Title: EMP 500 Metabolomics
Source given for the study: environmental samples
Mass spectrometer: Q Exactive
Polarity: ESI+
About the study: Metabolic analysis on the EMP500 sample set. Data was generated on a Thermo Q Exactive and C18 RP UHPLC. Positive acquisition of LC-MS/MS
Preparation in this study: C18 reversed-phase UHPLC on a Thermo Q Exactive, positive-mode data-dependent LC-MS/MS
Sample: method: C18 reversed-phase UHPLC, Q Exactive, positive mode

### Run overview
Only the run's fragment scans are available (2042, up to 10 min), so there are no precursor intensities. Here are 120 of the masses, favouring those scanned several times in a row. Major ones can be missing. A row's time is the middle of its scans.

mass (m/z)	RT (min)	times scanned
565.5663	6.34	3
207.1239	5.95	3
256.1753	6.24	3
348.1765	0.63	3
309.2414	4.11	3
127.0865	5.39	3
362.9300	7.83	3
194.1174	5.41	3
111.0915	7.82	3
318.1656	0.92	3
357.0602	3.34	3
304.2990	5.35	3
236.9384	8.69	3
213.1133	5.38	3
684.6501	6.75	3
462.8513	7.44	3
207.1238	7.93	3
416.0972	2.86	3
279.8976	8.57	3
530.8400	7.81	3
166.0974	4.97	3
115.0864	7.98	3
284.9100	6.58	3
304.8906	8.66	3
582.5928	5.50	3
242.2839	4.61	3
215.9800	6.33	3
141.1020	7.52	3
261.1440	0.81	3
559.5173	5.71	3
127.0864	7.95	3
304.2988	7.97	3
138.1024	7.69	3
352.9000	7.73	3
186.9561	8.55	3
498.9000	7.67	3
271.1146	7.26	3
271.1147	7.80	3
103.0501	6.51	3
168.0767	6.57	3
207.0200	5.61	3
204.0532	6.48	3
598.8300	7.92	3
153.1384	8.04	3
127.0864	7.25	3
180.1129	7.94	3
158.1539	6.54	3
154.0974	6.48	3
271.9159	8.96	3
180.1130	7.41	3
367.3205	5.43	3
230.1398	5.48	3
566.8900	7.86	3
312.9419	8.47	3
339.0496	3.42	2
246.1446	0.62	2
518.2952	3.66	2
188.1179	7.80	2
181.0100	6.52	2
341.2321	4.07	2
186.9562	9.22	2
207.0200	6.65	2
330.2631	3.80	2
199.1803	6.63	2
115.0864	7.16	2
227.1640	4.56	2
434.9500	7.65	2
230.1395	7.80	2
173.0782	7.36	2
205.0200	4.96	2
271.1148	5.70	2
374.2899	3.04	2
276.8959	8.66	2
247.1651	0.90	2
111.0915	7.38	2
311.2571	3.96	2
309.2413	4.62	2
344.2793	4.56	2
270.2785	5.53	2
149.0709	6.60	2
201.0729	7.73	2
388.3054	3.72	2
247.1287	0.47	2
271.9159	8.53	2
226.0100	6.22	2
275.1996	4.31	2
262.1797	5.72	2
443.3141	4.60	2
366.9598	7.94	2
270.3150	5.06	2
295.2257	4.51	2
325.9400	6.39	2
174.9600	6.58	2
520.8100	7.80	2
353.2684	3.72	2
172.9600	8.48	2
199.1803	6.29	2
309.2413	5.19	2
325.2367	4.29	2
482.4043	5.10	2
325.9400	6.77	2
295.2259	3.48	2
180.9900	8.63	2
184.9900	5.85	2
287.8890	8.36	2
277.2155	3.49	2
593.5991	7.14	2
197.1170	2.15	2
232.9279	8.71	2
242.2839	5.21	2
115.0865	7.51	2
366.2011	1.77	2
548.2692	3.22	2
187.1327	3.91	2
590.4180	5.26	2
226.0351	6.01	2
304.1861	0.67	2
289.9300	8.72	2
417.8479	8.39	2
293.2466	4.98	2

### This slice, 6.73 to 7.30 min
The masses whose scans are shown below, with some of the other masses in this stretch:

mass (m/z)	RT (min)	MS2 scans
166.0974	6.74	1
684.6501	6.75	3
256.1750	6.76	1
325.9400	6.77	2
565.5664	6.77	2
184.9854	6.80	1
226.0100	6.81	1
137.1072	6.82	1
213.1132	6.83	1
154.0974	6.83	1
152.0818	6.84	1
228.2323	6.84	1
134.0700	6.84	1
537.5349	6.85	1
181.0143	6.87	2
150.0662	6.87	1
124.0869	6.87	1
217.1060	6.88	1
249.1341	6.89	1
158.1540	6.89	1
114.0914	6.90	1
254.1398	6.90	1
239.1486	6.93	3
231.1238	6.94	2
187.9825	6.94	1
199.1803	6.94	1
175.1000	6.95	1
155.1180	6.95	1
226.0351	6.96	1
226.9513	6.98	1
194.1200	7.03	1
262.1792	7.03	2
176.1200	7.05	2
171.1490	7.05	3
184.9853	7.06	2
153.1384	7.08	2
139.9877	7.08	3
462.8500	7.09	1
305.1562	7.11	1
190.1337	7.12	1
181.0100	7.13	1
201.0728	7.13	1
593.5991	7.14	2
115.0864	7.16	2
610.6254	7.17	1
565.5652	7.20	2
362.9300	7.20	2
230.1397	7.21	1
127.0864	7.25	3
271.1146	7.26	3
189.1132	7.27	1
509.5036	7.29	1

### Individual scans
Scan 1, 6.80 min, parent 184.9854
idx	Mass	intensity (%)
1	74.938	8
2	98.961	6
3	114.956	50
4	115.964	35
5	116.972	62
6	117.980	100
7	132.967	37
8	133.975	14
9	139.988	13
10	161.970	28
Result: Reads as inorganic or metal-containing ion. Confidence 0.80.

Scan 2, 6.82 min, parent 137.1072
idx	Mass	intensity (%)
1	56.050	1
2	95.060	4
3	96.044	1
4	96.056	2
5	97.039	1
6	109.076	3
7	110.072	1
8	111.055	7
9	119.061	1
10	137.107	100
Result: The ion is C8H13N2+.

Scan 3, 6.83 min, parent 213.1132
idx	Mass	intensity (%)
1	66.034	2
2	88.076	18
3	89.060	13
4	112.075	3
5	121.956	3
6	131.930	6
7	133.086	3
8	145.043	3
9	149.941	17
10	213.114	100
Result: Reads as inorganic or metal-containing ion. A better scan would help confirm this. Confidence 0.77.

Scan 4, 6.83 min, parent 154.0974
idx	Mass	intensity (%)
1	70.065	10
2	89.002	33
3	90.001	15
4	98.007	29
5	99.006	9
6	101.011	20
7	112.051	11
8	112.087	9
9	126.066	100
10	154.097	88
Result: Likely formula C7H11N3O ([M+H]+, ion C7H12N3O+). Confidence 0.80.
Assigned peaks: 70.065: C4H8N+; 112.051: C4H6N3O+; 112.087: C5H10N3+; 126.066: C5H8N3O+; 154.097: C7H12N3O+ (precursor)

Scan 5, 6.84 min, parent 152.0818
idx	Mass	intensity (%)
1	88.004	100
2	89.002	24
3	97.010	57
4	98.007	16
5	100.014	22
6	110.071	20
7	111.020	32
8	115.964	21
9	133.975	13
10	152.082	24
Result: Ion formula probably C7H10N3O+. Much of the strong signal is not assigned to this ion.

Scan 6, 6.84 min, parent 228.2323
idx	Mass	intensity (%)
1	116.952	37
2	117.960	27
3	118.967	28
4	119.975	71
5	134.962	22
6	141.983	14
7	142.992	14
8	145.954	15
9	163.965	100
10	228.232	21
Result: Reads as inorganic or metal-containing ion. Confidence 0.80.

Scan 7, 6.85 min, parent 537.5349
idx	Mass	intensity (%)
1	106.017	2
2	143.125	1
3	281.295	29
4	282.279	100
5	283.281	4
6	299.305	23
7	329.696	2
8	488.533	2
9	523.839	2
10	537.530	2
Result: [M+H]+ of C34H68N2O2; a weak lead is N-[2-(hexadecanoylamino)ethyl]hexadecanamide, CCCCCCCCCCCCCCCC(=O)NCCNC(=O)CCCCCCCCCCCCCCC or something close to it. Confidence 0.68. Likely class: Fatty Acyls.
Assigned peaks: 281.295: C18H37N2+; 282.279: C18H36NO+; 299.305: C18H39N2O+; 537.530: C34H69N2O2+ (precursor)

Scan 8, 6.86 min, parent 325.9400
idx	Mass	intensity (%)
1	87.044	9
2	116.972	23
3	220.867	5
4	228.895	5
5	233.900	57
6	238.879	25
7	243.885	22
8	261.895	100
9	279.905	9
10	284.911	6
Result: Reads as inorganic or metal-containing ion. Confidence 0.80.

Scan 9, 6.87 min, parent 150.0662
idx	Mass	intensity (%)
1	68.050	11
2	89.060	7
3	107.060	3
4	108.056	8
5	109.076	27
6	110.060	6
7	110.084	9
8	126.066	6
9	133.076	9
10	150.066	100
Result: Ion formula probably C7H8N3O+.

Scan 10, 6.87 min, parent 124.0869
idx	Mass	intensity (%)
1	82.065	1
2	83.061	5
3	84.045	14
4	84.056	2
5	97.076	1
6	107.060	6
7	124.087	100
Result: The ion is C6H10N3+.

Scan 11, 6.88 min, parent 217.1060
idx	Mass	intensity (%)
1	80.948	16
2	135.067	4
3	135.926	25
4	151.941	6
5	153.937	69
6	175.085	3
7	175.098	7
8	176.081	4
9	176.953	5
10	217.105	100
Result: Reads as inorganic or metal-containing ion. Confidence 0.80.

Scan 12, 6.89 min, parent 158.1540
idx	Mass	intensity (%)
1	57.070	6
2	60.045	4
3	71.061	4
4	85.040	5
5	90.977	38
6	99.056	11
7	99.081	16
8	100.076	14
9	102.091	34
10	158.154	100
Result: Likely formula C9H19NO ([M+H]+, ion C9H20NO+). Confidence 0.87.
Assigned peaks: 57.070: C4H9+; 60.045: C2H6NO+; 99.081: C6H11O+; 100.076: C5H10NO+; 102.091: C5H12NO+; 158.154: C9H20NO+ (precursor)

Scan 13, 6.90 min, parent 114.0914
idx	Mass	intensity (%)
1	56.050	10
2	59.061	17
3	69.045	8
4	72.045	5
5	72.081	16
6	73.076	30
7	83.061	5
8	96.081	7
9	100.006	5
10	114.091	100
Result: Likely formula C6H11NO ([M+H]+, ion C6H12NO+).

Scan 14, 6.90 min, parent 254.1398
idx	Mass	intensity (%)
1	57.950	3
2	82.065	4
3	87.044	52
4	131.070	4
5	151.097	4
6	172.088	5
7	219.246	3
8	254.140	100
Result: Formula candidates: C13H20NO4+ 0.29. Fragments with one fitting formula: 87.044 C4H7O2+, 82.065 C5H8N+.

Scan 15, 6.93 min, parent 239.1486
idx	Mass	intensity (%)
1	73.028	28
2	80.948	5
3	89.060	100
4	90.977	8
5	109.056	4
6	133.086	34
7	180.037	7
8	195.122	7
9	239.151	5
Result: Likely pentaethylene glycol, OCCOCCOCCOCCOCCO (C10H22O6, [M+H]+). Confidence 0.86. Likely class: Organooxygen compounds.
Possible structures for C10H22O6 [M+H]+ (probability): pentaethylene glycol, OCCOCCOCCOCCOCCO: 0.86; other: 0.14
Assigned peaks: 73.028: C3H5O2+; 89.060: C4H9O2+ from *CCOCCO; 133.086: C6H13O3+ from *CCOCCOCCO; 195.122: C8H19O5+; 239.151: C10H23O6+ (precursor)

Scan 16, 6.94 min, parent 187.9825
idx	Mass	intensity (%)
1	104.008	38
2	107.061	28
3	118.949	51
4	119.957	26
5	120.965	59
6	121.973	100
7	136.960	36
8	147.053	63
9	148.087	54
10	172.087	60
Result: Reads as inorganic or metal-containing ion. Confidence 0.80.

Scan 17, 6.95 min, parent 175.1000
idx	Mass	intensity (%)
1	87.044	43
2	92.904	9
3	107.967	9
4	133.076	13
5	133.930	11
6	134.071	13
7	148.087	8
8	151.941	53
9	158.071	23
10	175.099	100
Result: No confident match or formula.

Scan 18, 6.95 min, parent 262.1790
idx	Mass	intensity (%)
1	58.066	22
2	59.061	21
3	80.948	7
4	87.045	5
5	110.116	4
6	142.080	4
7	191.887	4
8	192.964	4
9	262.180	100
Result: Ion formula probably C16H24NO2+. A better scan would help confirm this.

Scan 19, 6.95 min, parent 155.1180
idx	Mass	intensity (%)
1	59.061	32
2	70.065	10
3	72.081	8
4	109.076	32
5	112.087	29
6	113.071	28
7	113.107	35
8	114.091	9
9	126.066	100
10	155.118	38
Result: Likely formula C8H14N2O ([M+H]+, ion C8H15N2O+).

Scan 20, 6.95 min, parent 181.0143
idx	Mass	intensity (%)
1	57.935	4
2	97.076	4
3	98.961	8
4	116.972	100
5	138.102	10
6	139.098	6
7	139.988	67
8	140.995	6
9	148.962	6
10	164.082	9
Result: Reads as nickel adduct ion (NiC6H9N3+). Confidence 0.54.

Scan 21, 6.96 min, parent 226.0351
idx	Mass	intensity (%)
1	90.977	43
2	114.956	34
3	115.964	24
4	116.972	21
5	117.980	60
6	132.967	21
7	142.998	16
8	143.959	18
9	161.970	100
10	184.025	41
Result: Reads as inorganic or metal-containing ion. Confidence 0.80.

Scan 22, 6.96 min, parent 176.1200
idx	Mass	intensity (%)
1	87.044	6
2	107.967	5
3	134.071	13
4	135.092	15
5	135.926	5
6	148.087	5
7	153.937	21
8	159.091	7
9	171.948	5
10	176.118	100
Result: The ion is C10H14N3+.

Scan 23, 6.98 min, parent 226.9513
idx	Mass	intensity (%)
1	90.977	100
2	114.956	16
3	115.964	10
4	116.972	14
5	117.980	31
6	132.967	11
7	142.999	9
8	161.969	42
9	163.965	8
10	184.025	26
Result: Reads as salt cluster ion. Confidence 0.80.

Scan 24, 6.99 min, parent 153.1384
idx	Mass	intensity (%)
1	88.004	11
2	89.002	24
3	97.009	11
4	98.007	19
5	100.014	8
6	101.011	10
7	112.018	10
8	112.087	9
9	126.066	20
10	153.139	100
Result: Ion formula probably C9H17N2+. A better scan would help confirm this.

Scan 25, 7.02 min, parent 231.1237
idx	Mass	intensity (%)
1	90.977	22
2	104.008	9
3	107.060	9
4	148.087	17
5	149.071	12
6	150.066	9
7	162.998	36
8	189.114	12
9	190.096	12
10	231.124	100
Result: The ion is C12H15N4O+. A better scan would help confirm this. Confidence 0.95.
Assigned peaks: 107.060: C6H7N2+; 148.087: C8H10N3+; 149.071: C8H9N2O+; 150.066: C7H8N3O+; 189.114: C10H13N4+; 190.096: C10H12N3O+; 231.124: C12H15N4O+ (precursor)

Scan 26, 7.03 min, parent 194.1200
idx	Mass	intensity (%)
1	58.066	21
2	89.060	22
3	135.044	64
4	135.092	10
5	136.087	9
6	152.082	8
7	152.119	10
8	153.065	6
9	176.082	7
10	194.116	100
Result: Likely formula C11H15NO2 ([M+H]+, ion C11H16NO2+). Confidence 0.88.
Assigned peaks: 58.066: C3H8N+; 135.044: C8H7O2+; 136.087: C9H12O+•; 152.082: C9H12O2+•; 176.082: C11H12O2+•; 194.116: C11H16NO2+ (precursor)

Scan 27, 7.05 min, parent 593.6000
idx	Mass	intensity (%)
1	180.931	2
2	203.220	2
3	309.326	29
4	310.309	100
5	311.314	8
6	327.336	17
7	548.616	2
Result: Likely CCCCCCCCCCCCCCCCCC(=O)NCCNC(=O)CCCCCCCCCCCCCCCCC or a close isomer (C38H76N2O2, [M+H]+). Confidence 0.75.
Assigned peaks: 309.326: C20H41N2+; 310.309: C20H40NO+; 327.336: C20H43N2O+

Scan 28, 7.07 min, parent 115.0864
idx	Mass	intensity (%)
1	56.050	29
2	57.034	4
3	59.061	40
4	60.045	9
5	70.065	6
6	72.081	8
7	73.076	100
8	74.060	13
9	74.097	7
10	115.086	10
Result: Likely formula C5H10N2O ([M+H]+, ion C5H11N2O+). Confidence 0.90.
Possible structures for C5H10N2O [M+H]+ (probability): N-(1-aminopropylidene)acetamide, CCC(N)=NC(C)=O: 0.10; N-ethanimidoyl-N-methylacetamide, CC(=N)N(C)C(C)=O: 0.05; other: 0.85
Assigned peaks: 56.050: C3H6N+; 57.034: C3H5O+; 59.061: C2H7N2+; 60.045: C2H6NO+; 70.065: C4H8N+; 72.081: C4H10N+; 73.076: C3H9N2+; 74.060: C3H8NO+; 115.086: C5H11N2O+ (precursor)

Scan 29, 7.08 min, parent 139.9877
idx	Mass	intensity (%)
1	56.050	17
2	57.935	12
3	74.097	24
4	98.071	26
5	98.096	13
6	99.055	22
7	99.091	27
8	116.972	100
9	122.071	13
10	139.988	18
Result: Reads as nickel adduct ion (NiC4H6N2+). Confidence 0.60.

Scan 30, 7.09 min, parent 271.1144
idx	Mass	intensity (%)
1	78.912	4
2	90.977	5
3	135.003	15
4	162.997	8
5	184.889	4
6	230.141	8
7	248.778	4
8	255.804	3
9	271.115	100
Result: Reads as inorganic or metal-containing ion. A better scan would help confirm this. Confidence 0.77.

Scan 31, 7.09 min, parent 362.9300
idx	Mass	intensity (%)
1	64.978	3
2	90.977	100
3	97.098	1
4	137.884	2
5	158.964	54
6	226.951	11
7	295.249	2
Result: Reads as salt cluster ion. Confidence 0.97.

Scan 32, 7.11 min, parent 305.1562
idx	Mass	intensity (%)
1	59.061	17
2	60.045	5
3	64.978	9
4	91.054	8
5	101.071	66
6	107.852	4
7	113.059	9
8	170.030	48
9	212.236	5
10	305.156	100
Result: The ion is C12H26NaO7+. This ion alone may not settle the call. Much of the strong signal is not assigned to this ion.

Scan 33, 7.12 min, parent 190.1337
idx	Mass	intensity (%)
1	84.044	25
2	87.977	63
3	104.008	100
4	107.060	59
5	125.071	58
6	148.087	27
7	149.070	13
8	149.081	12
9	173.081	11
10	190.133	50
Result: Precursor loses C3H6 to 148.087. Fragments with one fitting formula: 107.060 C6H7N2+.

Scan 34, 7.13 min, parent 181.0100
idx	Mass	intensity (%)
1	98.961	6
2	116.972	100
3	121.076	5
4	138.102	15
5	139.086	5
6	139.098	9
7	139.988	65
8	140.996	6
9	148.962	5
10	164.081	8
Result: Reads as inorganic or metal-containing ion. A better scan would help confirm this. Confidence 0.78.

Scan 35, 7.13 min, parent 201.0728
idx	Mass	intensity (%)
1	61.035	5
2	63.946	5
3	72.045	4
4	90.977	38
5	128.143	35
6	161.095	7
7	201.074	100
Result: Not annotated.

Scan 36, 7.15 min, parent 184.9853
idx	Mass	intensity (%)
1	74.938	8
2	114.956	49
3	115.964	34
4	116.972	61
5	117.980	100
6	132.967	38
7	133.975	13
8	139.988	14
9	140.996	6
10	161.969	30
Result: Reads as inorganic or metal-containing ion. Confidence 0.80.

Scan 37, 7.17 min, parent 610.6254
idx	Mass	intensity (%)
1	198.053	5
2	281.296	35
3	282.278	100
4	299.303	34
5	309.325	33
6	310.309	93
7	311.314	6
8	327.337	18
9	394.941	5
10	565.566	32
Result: Comes out with scan 27, and together they fit one molecule, C38H76N2O2, as [M+H]+ there and [M+NH4]+ here. That would make the ion C38H80N3O2+.
Assigned peaks: 281.296: C18H37N2+; 282.278: C18H36NO+; 309.325: C20H41N2+; 310.309: C20H40NO+; 327.337: C20H43N2O+; 565.566: C36H73N2O2+

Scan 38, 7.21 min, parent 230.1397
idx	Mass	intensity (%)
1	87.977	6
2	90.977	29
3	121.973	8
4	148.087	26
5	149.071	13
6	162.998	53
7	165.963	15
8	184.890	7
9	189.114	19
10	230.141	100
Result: Ion formula probably C12H16N5+. A better scan would help confirm this.

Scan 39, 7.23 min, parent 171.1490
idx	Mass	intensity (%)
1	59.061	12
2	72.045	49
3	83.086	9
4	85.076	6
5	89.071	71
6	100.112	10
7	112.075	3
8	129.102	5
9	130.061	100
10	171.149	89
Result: Likely formula C9H18N2O ([M+H]+, ion C9H19N2O+). Confidence 0.91.
Possible structures for C9H18N2O [M+H]+ (probability): 3-amino-N-cyclohexylpropanamide, NCCC(=O)NC1CCCCC1: 0.21; 3-amino-N-(1-methylcyclopentyl)propanamide, CC1(NC(=O)CCN)CCCC1: 0.05; 2-amino-N-cyclohexylpropanamide, CC(N)C(=O)NC1CCCCC1: 0.03; 3-Cyclohexyl-1,1-dimethylurea, CN(C)C(=O)NC1CCCCC1: 0.03; other: 0.68
Assigned peaks: 59.061: C2H7N2+; 72.045: C3H6NO+; 83.086: C6H11+; 85.076: C4H9N2+; 89.071: C3H9N2O+; 100.112: C6H14N+; 129.102: C6H13N2O+; 171.149: C9H19N2O+ (precursor)

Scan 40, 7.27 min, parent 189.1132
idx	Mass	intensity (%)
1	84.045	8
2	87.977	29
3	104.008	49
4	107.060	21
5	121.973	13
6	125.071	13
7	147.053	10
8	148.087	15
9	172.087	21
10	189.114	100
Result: Ion formula probably C10H13N4+.

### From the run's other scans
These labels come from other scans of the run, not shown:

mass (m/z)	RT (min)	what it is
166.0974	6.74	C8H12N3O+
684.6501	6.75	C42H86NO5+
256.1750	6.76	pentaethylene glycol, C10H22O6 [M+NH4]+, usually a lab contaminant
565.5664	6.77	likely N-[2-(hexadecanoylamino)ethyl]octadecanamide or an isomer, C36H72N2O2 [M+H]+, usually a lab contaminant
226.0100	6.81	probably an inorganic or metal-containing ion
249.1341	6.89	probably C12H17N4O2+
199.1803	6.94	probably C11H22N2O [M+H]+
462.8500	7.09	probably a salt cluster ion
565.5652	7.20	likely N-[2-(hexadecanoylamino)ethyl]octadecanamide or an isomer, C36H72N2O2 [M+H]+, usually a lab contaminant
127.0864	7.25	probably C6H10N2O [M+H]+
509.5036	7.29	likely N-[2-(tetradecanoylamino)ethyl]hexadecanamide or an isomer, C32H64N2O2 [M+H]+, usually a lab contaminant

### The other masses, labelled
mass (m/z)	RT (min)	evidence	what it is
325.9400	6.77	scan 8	probably an inorganic or metal-containing ion
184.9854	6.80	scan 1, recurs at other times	probably an inorganic or metal-containing ion (perhaps background, or a peak's tail)
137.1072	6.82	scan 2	probably C8H13N2+
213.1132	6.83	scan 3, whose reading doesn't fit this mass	unknown
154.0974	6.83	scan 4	probably C7H11N3O [M+H]+
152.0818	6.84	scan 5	tentatively C7H10N3O+ (the spectrum may be mixed)
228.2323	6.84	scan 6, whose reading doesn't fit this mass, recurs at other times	unknown (perhaps background, or a peak's tail)
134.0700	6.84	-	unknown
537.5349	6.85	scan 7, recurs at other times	tentatively N-[2-(hexadecanoylamino)ethyl]hexadecanamide or an isomer, C34H68N2O2 [M+H]+, usually a lab contaminant (perhaps background, or a peak's tail)
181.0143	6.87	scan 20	probably a nickel adduct ion
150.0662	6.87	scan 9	tentatively C7H8N3O+
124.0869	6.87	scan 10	probably C6H10N3+
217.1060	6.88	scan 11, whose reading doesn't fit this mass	unknown
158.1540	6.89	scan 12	probably C9H19NO [M+H]+
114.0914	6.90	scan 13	probably C6H11NO [M+H]+
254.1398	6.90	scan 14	unknown
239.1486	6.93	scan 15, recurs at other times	likely pentaethylene glycol, C10H22O6 [M+H]+, usually a lab contaminant (perhaps background, or a peak's tail)
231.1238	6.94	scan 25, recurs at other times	probably C12H15N4O+ (perhaps background, or a peak's tail)
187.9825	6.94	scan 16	probably an inorganic or metal-containing ion
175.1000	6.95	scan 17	unknown
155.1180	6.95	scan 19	probably C8H14N2O [M+H]+
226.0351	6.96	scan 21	probably an inorganic or metal-containing ion
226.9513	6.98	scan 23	probably a salt cluster ion
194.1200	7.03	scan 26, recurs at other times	probably C11H15NO2 [M+H]+ (perhaps background, or a peak's tail)
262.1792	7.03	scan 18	tentatively C16H24NO2+
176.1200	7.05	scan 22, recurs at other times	probably C10H14N3+ (perhaps background, or a peak's tail)
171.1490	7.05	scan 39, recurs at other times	probably C9H18N2O [M+H]+ (perhaps background, or a peak's tail)
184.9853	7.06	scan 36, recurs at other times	probably an inorganic or metal-containing ion (perhaps background, or a peak's tail)
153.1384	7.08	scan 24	tentatively C9H17N2+
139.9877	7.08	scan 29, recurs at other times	probably a nickel adduct ion (perhaps background, or a peak's tail)
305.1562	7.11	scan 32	probably C12H26NaO7+ (the spectrum may be mixed)
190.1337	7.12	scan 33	unknown
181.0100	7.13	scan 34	probably an inorganic or metal-containing ion
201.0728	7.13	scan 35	unknown
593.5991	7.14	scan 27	likely CCCCCCCCCCCCCCCCCC(=O)NCCNC(=O)CCCCCCCCCCCCCCCCC or an isomer, C38H76N2O2 [M+H]+, usually a lab contaminant
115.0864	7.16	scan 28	probably C5H10N2O [M+H]+
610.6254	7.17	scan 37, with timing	probably [M+NH4]+ of the molecule that gives 593.5991 (C38H76N2O2), usually a lab contaminant
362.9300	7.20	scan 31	probably a salt cluster ion
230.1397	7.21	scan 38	tentatively C12H16N5+
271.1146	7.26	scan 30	probably an inorganic or metal-containing ion
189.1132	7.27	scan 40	tentatively C10H13N4+

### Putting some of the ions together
- At 7.14 min, 2 masses probably come from one molecule, likely CCCCCCCCCCCCCCCCCC(=O)NCCNC(=O)CCCCCCCCCCCCCCCCC or an isomer (C38H76N2O2), usually a lab contaminant: 593.5991 [M+H]+ and 610.6254 [M+NH4]+.